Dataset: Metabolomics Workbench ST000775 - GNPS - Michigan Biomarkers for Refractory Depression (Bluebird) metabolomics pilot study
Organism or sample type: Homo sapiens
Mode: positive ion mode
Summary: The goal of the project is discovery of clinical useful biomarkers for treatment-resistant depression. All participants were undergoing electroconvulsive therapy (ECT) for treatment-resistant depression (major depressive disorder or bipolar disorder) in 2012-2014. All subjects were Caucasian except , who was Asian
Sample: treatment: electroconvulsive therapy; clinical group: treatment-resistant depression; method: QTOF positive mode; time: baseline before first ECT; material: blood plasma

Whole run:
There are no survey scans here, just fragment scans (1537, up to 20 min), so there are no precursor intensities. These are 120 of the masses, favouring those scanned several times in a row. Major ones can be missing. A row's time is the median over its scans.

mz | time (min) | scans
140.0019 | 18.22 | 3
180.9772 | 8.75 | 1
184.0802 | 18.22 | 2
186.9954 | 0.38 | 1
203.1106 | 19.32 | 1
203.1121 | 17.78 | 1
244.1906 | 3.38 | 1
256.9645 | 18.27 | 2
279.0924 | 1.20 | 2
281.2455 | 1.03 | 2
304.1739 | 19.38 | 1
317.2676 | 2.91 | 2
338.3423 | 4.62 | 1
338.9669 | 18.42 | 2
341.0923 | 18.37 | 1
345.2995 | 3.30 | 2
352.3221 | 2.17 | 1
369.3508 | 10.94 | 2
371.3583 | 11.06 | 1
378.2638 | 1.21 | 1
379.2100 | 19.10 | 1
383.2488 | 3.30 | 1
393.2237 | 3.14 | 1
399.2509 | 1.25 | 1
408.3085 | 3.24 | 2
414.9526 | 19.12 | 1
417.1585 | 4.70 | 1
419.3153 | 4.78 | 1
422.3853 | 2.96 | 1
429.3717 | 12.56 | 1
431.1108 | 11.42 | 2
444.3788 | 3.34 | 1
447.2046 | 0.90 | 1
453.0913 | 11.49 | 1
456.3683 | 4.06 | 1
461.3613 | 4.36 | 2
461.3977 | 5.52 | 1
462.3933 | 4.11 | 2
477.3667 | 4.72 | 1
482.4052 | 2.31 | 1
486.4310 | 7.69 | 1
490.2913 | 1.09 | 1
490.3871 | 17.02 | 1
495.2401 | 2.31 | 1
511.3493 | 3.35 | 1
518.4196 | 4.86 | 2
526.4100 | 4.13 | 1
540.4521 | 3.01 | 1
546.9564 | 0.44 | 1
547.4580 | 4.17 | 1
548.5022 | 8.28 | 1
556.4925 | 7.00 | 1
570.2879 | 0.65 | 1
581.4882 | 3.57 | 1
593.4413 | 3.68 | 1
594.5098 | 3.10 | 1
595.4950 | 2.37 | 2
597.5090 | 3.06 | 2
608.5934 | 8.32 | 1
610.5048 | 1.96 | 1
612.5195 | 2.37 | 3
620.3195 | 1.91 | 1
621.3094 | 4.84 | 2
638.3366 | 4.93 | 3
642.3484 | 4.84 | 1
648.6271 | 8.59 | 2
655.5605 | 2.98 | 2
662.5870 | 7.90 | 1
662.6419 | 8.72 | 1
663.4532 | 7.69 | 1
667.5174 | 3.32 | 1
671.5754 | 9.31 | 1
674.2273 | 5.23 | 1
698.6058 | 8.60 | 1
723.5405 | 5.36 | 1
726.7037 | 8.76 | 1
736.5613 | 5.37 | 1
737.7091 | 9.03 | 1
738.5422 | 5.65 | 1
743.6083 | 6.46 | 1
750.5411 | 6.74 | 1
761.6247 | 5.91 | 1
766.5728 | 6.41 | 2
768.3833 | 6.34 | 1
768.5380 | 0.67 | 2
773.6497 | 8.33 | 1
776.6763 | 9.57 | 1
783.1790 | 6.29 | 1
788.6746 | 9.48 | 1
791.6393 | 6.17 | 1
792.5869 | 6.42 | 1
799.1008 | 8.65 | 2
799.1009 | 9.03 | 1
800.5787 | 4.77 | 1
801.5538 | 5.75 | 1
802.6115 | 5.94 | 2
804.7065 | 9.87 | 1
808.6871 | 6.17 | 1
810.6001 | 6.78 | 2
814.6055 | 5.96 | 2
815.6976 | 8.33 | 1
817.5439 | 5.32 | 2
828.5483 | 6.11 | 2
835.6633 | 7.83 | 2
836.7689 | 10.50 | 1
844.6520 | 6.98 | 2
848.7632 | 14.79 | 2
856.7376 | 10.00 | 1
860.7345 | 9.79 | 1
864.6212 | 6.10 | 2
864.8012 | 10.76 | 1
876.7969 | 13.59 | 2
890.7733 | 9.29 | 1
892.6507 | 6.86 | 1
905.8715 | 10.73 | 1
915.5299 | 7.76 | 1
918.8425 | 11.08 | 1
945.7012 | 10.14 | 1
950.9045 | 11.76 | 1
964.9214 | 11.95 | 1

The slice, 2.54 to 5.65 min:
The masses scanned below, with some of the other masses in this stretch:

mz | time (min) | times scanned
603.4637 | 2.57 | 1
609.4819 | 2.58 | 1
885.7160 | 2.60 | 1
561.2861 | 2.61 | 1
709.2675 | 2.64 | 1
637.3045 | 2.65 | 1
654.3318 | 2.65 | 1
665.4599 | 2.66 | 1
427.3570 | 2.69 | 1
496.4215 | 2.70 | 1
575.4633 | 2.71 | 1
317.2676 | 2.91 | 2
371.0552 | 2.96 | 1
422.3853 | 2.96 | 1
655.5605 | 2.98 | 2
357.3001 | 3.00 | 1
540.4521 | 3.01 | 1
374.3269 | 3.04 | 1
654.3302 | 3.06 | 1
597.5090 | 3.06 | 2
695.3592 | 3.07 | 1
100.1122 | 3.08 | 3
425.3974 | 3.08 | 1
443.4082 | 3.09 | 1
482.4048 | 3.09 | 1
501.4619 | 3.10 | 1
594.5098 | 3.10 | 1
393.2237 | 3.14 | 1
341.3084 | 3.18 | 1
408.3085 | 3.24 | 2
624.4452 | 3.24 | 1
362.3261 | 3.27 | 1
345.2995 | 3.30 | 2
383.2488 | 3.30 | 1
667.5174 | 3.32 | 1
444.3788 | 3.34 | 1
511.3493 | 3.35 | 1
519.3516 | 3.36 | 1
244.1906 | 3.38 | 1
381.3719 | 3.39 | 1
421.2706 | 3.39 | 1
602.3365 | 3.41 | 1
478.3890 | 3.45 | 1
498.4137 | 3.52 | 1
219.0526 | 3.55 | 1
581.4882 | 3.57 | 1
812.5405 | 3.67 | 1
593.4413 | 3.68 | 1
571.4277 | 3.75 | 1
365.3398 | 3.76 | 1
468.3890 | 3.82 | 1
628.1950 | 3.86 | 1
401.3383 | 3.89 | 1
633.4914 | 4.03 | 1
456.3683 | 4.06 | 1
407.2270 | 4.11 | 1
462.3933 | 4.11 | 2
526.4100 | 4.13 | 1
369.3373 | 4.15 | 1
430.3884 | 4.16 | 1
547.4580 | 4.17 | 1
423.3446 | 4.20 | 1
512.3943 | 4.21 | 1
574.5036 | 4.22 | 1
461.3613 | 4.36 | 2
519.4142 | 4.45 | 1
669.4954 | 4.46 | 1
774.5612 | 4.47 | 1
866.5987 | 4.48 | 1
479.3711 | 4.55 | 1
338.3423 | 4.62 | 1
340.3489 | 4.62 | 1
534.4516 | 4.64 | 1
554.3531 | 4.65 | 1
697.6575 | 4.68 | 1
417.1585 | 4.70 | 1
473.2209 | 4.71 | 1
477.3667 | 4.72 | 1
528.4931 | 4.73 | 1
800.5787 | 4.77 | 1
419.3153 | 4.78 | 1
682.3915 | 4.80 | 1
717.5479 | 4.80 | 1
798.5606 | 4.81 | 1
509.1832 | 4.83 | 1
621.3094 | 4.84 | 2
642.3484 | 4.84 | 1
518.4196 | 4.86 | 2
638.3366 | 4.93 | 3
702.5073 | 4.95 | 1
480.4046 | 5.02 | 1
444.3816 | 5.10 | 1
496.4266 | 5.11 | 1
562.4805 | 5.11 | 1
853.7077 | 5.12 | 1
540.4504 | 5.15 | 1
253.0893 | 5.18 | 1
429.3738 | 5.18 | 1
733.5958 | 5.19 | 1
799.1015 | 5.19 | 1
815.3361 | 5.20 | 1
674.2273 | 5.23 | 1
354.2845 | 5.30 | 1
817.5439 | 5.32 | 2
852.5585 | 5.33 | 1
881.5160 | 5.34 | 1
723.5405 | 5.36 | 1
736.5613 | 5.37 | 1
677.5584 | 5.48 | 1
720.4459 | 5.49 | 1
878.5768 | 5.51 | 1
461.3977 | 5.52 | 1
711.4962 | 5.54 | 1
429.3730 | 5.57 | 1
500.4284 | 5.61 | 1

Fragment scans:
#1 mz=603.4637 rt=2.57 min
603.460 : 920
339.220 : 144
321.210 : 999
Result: Tentative formulas, best first: C34H67O6S+, score 0.12.

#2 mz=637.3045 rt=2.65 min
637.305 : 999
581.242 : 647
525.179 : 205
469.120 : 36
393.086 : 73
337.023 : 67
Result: Tentative composition C33H51O8P2+. This ion alone may not settle the call. Estimated probability 0.76.
Assigned peaks:
393.086: C15H23O8P2+
469.120: C21H27O8P2+
525.179: C25H35O8P2+
581.242: C29H43O8P2+ (C4H8 lost)
637.305: C33H51O8P2+ precursor

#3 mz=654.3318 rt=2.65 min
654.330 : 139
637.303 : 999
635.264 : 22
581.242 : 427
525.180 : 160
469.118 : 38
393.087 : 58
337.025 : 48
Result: [M+NH4]+ of C33H50O8P2; best candidate, uncertain: CC(C)(C)c1ccc(OP2(=O)OCC3(CO2)COP(=O)(Oc2ccc(C(C)(C)C)cc2C(C)(C)C)OC3)c(C(C)(C)C)c1. Estimated probability 0.63.
Ranked candidates for C33H50O8P2 [M+NH4]+:
CC(C)(C)c1ccc(OP2(=O)OCC3(CO2)COP(=O)(Oc2ccc(C(C)(C)C)cc2C(C)(C)C)OC3)c(C(C)(C)C)c1, p=63%
not listed, p=37%
Assigned peaks:
393.087: C15H23O8P2+
525.180: C25H35O8P2+
581.242: C29H43O8P2+ (C4H11N lost)
637.303: C33H51O8P2+ (NH3 lost)
654.330: C33H54NO8P2+ precursor

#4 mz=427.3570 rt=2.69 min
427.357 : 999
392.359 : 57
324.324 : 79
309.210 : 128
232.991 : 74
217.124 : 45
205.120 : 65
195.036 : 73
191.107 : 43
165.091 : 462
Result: Ion C29H47O2+, likely [M+H]+ of C29H46O2; structure open.

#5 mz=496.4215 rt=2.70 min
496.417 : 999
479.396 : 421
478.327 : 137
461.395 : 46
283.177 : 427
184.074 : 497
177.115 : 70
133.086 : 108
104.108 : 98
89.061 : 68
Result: Precursor loses NH3 to 479.396. Fragments with one fitting formula: 104.108 C5H14NO+, 89.061 C4H9O2+. Possible markers: 104.108 (choline).

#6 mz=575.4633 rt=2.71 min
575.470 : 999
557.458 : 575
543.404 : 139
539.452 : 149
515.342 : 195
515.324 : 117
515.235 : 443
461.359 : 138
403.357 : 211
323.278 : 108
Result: Tentative composition C36H63O5+. This scan alone may not settle the call.

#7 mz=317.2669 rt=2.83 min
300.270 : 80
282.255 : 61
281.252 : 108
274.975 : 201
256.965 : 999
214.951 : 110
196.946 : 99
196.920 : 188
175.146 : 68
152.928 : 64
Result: Ion formula C18H37O4+; adduct and structure open. This scan alone may not settle the call. Some main peaks are unassigned, so the spectrum may be mixed.

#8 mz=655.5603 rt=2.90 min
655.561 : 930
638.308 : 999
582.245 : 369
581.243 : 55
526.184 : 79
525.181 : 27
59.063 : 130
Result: Tentative composition C38H75N2O6+. This ion alone may not settle the call. Some main peaks are unassigned, so the spectrum may be mixed.

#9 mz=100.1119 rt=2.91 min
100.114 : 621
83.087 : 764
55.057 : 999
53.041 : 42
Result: Ion formula C6H14N+; adduct and structure open.

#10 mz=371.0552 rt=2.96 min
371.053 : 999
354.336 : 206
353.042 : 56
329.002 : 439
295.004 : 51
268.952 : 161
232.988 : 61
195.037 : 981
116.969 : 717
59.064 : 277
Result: Likely metal adduct ion. Estimated probability 0.78.

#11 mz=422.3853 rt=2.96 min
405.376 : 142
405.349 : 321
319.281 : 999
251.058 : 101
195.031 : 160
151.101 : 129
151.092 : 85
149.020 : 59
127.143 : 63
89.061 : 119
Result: Tentative composition C23H52NO5+. This scan alone may not settle the call. Some main peaks are unassigned, so the spectrum may be mixed.

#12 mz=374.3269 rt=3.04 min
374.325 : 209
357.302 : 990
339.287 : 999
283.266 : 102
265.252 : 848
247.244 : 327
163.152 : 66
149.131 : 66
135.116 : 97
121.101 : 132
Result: Ion formula C21H44NO4+; adduct and structure open. Estimated probability 1.00. Likely class: Glycerolipids.
Assigned peaks:
121.101: C9H13+
135.116: C10H15+
247.244: C18H31+
265.252: C18H33O+
283.266: C18H35O2+ (C3H9NO2 lost)
357.302: C21H41O4+ (NH3 lost)
374.325: C21H44NO4+ precursor

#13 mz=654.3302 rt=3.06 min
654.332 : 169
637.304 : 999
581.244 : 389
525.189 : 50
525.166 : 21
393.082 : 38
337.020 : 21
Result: [M+NH4]+ of C33H50O8P2; best candidate, uncertain: CC(C)(C)c1ccc(OP2(=O)OCC3(CO2)COP(=O)(Oc2ccc(C(C)(C)C)cc2C(C)(C)C)OC3)c(C(C)(C)C)c1. Estimated probability 0.63.
Ranked candidates for C33H50O8P2 [M+NH4]+:
CC(C)(C)c1ccc(OP2(=O)OCC3(CO2)COP(=O)(Oc2ccc(C(C)(C)C)cc2C(C)(C)C)OC3)c(C(C)(C)C)c1, p=63%
not listed, p=37%
Assigned peaks:
581.244: C29H43O8P2+ (C4H11N lost)
637.304: C33H51O8P2+ (NH3 lost)
654.332: C33H54NO8P2+ precursor

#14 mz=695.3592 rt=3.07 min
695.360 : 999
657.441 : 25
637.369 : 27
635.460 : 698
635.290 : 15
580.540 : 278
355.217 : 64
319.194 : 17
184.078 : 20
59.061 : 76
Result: Tentative composition C35H57N2O8P2+. This ion alone may not settle the call.

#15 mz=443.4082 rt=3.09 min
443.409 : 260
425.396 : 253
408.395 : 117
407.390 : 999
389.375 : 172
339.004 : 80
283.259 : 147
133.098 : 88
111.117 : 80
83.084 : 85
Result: Ion formula C27H55O4+; adduct and structure open. Estimated probability 0.94.
Assigned peaks:
111.117: C8H15+
407.390: C27H51O2+ (2 H2O lost)
443.409: C27H55O4+ precursor

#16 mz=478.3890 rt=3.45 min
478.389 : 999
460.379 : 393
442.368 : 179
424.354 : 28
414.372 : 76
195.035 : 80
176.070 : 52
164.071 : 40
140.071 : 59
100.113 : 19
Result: Ion formula C29H52NO4+; adduct and structure open. Estimated probability 0.99.
Assigned peaks:
100.113: C6H14N+
140.071: C7H10NO2+
164.071: C9H10NO2+
176.070: C10H10NO2+
442.368: C29H48NO2+ (2 H2O lost)
460.379: C29H50NO3+ (H2O lost)
478.389: C29H52NO4+ precursor

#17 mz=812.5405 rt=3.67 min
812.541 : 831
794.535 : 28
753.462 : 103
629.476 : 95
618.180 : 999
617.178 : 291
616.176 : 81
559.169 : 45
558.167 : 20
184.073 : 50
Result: Tentative composition C42H80NNaO10P+. This ion alone may not settle the call.

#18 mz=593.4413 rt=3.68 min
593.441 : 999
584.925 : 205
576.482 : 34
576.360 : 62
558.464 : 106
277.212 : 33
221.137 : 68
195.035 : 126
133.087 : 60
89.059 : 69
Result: Fragments with one fitting formula: 133.087 C6H13O3+, 89.059 C4H9O2+. Possible markers: 133.087 (polyethylene glycol unit), 89.059 (polyethylene glycol unit).

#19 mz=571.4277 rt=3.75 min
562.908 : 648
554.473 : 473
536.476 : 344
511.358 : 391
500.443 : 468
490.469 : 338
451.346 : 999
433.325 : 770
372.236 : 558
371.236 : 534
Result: No annotation.

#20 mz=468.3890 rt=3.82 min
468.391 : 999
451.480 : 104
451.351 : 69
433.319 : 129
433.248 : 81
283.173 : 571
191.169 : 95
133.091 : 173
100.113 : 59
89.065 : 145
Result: Ion C24H54NO7+, likely [M+NH4]+ of C24H50O7; structure open.

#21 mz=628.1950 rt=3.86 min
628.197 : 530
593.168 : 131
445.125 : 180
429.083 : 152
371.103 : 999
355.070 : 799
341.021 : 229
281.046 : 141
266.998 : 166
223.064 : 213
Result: Likely siloxane background ion. Estimated probability 0.95.

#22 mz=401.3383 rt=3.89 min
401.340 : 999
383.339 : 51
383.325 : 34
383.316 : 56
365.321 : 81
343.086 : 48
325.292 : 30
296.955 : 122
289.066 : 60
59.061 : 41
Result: Ion formula C27H45O2+; adduct and structure open. This scan alone may not settle the call.

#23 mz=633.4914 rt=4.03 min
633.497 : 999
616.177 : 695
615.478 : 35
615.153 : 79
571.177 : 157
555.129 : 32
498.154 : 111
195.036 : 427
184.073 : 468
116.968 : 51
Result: sphingomyelin; SM 29:1;O2; C34H69N2O6P; [M+H]+. Only the total of carbons and double bonds is known.
Assigned peaks:
184.073: C5H15NO4P+
633.497: C34H70N2O6P+ precursor

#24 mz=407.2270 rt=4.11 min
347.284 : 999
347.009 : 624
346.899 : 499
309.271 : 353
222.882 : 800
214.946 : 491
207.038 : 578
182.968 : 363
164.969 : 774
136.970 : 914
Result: Tentative composition C20H39O4S2+. This scan alone may not settle the call.

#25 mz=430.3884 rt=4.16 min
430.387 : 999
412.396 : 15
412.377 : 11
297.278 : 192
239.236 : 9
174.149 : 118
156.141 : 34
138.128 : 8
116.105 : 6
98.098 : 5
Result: Ion C25H52NO4+, likely [M+H]+ of C25H51NO4; structure open. Estimated probability 0.98. Likely class: Fatty Acyls.
Ranked candidates for C25H51NO4 [M+H]+:
CCCCCCCCCCCCCCCC(=O)OC(C)CN(CC(C)O)CC(C)O (in silico), p=17%
not listed, p=83%
Assigned peaks:
138.128: C9H16N+
174.149: C9H20NO2+
239.236: C16H31O+
297.278: C19H37O2+
412.377: C25H50NO3+ (H2O lost)
430.387: C25H52NO4+ precursor

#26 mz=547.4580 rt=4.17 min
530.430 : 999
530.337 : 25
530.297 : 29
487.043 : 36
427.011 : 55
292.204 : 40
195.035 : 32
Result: Tentative formulas, best first: C32H59N4O3+, score 0.65. Under C32H59N4O3+: assigned product ions: 530.430 C32H56N3O3+, 292.204 C16H26N3O2+.

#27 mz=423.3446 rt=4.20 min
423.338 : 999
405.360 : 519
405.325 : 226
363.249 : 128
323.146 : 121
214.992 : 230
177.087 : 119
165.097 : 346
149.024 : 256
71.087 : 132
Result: Unknown.

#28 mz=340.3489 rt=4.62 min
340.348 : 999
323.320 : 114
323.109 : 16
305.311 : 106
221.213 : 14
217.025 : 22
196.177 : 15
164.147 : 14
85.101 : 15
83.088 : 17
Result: Tentative composition C22H44NO+. What was isolated is the M+2 isotope of that ion.

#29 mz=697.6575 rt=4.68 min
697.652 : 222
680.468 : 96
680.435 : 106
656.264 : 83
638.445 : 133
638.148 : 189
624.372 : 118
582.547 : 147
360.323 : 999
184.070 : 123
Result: [2M+Na]+ of FA 22:1 amide, C22H43NO. This ion alone may not settle the call. Estimated probability 0.93.
Assigned peaks:
360.323: C22H43NNaO+

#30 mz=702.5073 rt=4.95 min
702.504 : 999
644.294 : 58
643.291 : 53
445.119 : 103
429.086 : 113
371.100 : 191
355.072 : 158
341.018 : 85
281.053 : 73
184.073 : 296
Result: Fragments are those of a phosphatidylcholine. Mass fits PC 30:2, C38H72NO8P, as [M+H]+. Sum composition; the individual chains are not resolved.
Assigned peaks:
184.073: C5H15NO4P+
702.504: C38H73NO8P+ precursor

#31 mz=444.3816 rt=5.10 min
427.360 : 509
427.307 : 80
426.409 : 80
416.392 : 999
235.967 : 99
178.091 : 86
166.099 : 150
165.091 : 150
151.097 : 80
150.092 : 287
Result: Tentative composition C29H50NO2+. Estimated probability 0.56.
Ranked candidates for C29H46O2 [M+NH4]+:
Cholesta-3,5-dien-3-ol acetate, CC(=O)OC1=CC2=CCC3C(CCC4(C)C(C(C)CCCC(C)C)CCC34)C2(C)CC1, p=7%
Stigmast-4-ene-3,6-dione, CCC(CCC(C)C1CCC2C3CC(=O)C4=CC(=O)CCC4(C)C3CCC12C)C(C)C, p=3%
not listed, p=90%
Assigned peaks:
150.092: C9H12NO+
165.091: C10H13O2+
166.099: C10H14O2+•
416.392: C28H50NO+ (CO lost)
427.360: C29H47O2+ (NH3 lost)

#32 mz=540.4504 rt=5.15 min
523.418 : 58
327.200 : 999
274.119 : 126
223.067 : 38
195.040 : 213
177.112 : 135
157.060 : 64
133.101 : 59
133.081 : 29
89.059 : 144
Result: Fragments with one fitting formula: 133.101 C10H13+, 89.059 C4H9O2+.

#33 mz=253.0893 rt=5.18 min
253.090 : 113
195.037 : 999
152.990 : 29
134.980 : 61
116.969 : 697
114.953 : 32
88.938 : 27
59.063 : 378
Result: Ion formula C9H17O8+; adduct and structure open. May be an in-source fragment. Some main peaks are unassigned, so the spectrum may be mixed.

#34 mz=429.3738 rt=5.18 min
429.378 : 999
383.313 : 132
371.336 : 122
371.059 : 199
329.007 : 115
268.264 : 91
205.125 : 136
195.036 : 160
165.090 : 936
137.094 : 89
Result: Ion formula C29H49O2+; adduct and structure open. This scan alone may not settle the call.

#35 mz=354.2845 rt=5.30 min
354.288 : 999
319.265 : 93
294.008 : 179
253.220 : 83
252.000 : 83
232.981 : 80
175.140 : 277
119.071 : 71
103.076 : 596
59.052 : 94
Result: Fragments with one fitting formula: 119.071 C5H11O3+, 103.076 C5H11O2+.

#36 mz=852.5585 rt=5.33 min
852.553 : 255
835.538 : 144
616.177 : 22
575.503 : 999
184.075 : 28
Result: Level 3: PI 34:2 | C43H79O13P | [M+NH4]+.
Assigned peaks:
575.503: C37H67O4+
835.538: C43H80O13P+ (NH3 lost)
852.553: C43H83NO13P+ precursor

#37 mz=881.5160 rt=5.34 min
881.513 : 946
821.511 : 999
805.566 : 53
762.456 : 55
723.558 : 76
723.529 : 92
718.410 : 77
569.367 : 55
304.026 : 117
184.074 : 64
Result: Tentative composition C45H79NaO13P+. This ion alone may not settle the call.

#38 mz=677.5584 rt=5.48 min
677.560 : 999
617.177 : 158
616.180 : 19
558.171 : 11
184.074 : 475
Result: Fragments are those of a sphingomyelin. Mass fits SM 32:0;O2, C37H77N2O6P, as [M+H]+. Only the total of carbons and double bonds is known.
Assigned peaks:
184.074: C5H15NO4P+
677.560: C37H78N2O6P+ precursor

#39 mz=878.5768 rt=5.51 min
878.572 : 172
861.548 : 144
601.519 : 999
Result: Ion C45H85NO13P+, likely [M+NH4]+ of C45H81O13P; structure open. Estimated probability 0.95. Likely class: Glycerophospholipids.
Assigned peaks:
601.519: C39H69O4+
861.548: C45H82O13P+ (NH3 lost)
878.572: C45H85NO13P+ precursor

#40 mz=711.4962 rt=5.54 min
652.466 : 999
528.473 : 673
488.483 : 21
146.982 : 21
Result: Tentative composition C42H67N2O7+. This ion alone may not settle the call.

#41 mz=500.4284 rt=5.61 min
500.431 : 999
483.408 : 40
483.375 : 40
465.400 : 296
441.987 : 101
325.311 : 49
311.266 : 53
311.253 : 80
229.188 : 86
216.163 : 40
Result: Tentative composition C29H58NO5+.

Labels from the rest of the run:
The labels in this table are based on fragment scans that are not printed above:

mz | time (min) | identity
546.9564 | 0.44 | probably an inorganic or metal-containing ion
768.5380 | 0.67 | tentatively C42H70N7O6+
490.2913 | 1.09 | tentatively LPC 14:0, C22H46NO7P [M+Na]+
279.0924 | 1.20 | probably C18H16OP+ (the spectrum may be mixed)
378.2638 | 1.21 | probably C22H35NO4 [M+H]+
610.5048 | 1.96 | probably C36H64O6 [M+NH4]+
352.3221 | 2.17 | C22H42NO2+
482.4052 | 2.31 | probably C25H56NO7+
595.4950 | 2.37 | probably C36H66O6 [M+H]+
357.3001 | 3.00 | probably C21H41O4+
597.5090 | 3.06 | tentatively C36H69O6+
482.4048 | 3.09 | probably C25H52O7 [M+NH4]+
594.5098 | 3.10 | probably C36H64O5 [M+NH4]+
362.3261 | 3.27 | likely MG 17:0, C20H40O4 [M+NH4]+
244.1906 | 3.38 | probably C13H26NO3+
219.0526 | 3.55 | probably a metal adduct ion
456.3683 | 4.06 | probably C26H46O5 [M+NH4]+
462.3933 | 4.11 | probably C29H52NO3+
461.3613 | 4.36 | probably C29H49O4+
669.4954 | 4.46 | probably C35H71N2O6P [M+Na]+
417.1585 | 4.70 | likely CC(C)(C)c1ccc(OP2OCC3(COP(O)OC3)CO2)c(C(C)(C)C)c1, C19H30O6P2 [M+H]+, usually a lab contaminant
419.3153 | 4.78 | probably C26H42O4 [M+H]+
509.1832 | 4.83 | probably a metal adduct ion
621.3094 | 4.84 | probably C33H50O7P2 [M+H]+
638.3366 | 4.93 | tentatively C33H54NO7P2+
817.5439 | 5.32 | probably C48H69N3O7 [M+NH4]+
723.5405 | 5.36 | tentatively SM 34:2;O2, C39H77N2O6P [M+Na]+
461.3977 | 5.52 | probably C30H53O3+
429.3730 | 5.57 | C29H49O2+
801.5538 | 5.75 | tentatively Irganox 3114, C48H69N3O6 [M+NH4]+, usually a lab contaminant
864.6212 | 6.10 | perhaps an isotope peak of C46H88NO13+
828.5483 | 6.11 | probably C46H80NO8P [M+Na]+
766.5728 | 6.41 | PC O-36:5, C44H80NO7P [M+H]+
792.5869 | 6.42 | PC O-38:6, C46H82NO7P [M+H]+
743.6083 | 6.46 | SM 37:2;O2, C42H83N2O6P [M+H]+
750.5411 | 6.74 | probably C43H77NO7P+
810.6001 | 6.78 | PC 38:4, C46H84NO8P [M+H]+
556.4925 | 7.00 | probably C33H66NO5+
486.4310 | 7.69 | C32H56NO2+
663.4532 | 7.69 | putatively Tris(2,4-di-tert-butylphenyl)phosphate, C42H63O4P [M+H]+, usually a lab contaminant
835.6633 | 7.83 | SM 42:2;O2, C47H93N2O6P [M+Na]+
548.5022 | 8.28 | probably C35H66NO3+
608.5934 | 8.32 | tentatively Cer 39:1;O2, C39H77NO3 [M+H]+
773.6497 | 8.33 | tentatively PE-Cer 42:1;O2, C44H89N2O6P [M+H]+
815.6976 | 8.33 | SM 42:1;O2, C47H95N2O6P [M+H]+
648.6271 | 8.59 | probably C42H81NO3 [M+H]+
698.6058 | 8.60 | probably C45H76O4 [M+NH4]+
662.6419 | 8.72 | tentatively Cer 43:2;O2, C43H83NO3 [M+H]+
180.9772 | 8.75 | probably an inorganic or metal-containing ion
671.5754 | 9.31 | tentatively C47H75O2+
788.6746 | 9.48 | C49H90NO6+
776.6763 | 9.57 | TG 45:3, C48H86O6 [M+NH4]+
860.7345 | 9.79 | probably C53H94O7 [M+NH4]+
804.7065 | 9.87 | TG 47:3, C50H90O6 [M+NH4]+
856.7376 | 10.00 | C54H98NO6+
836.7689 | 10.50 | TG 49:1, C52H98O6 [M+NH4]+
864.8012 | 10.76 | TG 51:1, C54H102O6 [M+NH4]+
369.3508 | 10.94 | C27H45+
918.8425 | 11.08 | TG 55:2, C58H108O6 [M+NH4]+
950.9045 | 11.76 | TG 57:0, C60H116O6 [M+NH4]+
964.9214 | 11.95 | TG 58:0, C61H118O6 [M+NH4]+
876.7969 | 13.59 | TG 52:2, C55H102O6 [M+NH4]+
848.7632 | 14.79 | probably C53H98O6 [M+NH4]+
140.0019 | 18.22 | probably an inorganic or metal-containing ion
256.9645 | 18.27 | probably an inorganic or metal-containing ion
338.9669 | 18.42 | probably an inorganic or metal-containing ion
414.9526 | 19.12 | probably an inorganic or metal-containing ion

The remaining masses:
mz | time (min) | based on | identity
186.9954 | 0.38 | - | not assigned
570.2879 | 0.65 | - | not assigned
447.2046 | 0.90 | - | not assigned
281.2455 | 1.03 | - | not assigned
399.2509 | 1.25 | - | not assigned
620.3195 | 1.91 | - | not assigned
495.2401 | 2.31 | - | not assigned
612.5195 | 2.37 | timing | probably [M+NH4]+ of the molecule that gives 595.4950 (C36H66O6)
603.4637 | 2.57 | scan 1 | not assigned
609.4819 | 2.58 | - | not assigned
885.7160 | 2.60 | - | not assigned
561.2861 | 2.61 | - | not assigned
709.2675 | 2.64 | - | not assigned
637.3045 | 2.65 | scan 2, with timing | probably [M+H]+ of the molecule that gives 654.3318 (C33H50O8P2), usually a lab contaminant
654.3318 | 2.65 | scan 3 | tentatively CC(C)(C)c1ccc(OP2(=O)OCC3(CO2)COP(=O)(Oc2ccc(C(C)(C)C)cc2C(C)(C)C)OC3)c(C(C)(C)C)c1, C33H50O8P2 [M+NH4]+, usually a lab contaminant
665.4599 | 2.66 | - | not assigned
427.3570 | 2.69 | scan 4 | probably C29H46O2 [M+H]+
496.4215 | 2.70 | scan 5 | not assigned
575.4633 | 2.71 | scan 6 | tentatively C36H63O5+
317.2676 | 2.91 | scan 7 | probably C18H37O4+ (the spectrum may be mixed)
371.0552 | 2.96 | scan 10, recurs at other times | probably a metal adduct ion (perhaps background, or a peak's tail)
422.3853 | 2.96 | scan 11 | tentatively C23H52NO5+ (the spectrum may be mixed)
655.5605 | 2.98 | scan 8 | tentatively C38H75N2O6+ (the spectrum may be mixed)
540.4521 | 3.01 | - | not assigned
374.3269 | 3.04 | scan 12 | C21H44NO4+
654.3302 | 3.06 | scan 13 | tentatively CC(C)(C)c1ccc(OP2(=O)OCC3(CO2)COP(=O)(Oc2ccc(C(C)(C)C)cc2C(C)(C)C)OC3)c(C(C)(C)C)c1, C33H50O8P2 [M+NH4]+, usually a lab contaminant
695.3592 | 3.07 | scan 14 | tentatively C35H57N2O8P2+
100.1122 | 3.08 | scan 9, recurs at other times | probably C6H14N+ (perhaps background, or a peak's tail)
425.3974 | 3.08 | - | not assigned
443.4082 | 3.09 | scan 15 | C27H55O4+
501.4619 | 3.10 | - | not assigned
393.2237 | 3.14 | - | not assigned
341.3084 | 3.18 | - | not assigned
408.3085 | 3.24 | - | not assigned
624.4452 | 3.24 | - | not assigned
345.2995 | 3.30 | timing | probably [M+H]+ of the molecule that gives 362.3261 (likely MG 17:0)
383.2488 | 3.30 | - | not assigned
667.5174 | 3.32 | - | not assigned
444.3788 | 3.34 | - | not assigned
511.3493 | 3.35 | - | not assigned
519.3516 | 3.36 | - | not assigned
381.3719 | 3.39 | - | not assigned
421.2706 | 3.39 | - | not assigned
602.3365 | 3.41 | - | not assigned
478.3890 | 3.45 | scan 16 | C29H52NO4+
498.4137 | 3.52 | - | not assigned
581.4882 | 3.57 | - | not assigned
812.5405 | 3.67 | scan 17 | tentatively C42H80NNaO10P+
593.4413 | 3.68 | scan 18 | not assigned
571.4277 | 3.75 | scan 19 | not assigned
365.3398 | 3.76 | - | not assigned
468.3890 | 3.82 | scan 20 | probably C24H50O7 [M+NH4]+
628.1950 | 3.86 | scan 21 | probably a siloxane background ion
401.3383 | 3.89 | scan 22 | probably C27H45O2+
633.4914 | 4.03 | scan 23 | SM 29:1;O2, C34H69N2O6P [M+H]+
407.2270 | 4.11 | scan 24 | tentatively C20H39O4S2+
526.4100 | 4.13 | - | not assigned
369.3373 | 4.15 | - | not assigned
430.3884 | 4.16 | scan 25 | probably C25H51NO4 [M+H]+
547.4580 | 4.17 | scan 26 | not assigned
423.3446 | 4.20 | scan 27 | not assigned
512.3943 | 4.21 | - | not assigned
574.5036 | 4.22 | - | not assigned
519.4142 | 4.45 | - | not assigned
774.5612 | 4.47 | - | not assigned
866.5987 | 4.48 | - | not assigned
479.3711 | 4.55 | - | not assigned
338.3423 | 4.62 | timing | probably [M+H]+ of the molecule that gives 697.6575 (likely FA 22:1 amide), usually a lab contaminant
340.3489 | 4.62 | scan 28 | perhaps an isotope peak of C22H44NO+
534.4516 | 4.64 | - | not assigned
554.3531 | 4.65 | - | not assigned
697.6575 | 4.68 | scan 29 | likely FA 22:1 amide, C22H43NO [2M+Na]+, usually a lab contaminant
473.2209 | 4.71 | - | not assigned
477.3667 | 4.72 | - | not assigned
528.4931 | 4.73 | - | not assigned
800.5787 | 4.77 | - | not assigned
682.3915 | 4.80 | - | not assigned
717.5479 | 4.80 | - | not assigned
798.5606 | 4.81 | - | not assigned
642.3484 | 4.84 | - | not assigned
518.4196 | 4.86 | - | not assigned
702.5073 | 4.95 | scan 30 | PC 30:2, C38H72NO8P [M+H]+
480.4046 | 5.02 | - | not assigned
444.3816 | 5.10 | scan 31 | tentatively C29H50NO2+
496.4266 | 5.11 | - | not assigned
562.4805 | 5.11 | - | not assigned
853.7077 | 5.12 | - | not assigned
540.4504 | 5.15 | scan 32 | not assigned
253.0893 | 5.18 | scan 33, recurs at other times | probably C9H17O8+ (the spectrum may be mixed) (perhaps background, or a peak's tail)
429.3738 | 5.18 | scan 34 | probably C29H49O2+
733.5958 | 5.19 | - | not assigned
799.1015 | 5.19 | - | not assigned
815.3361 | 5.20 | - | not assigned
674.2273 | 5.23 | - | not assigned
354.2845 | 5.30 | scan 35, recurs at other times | not assigned (perhaps background, or a peak's tail)
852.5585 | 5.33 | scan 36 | PI 34:2, C43H79O13P [M+NH4]+
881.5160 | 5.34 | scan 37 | tentatively C45H79NaO13P+
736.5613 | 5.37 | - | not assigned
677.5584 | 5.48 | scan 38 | SM 32:0;O2, C37H77N2O6P [M+H]+
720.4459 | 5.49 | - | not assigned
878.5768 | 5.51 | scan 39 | probably C45H81O13P [M+NH4]+
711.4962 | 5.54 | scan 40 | tentatively C42H67N2O7+
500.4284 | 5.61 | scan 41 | tentatively C29H58NO5+
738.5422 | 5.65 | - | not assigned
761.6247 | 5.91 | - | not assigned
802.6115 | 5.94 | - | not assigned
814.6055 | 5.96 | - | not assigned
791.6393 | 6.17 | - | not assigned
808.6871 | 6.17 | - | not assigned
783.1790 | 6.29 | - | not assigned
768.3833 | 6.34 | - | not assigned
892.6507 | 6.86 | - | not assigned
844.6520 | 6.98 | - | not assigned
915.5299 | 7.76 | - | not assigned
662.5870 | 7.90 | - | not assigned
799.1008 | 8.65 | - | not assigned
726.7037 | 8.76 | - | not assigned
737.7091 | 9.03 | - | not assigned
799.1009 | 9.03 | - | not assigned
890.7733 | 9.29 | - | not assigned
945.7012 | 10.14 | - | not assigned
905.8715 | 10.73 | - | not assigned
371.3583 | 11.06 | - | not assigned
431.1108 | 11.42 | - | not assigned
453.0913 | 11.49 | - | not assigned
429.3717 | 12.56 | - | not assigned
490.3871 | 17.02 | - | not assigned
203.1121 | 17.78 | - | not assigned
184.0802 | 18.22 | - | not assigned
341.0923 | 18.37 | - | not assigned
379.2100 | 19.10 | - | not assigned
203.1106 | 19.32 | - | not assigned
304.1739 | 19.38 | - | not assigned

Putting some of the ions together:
- At 2.37 min, 2 masses probably come from one molecule, C36H66O6: 595.4950 [M+H]+ and 612.5195 [M+NH4]+.
- At 2.65 min, 2 masses probably come from one molecule, tentatively CC(C)(C)c1ccc(OP2(=O)OCC3(CO2)COP(=O)(Oc2ccc(C(C)(C)C)cc2C(C)(C)C)OC3)c(C(C)(C)C)c1 (C33H50O8P2), usually a lab contaminant: 654.3318 [M+NH4]+ and 637.3045 [M+H]+.
- At 3.27 min, 2 masses probably come from one molecule, likely MG 17:0 (C20H40O4): 362.3261 [M+NH4]+ and 345.2995 [M+H]+.
- At 4.68 min, 2 masses probably come from one molecule, likely FA 22:1 amide (C22H43NO), usually a lab contaminant: 697.6575 [2M+Na]+ and 338.3423 [M+H]+.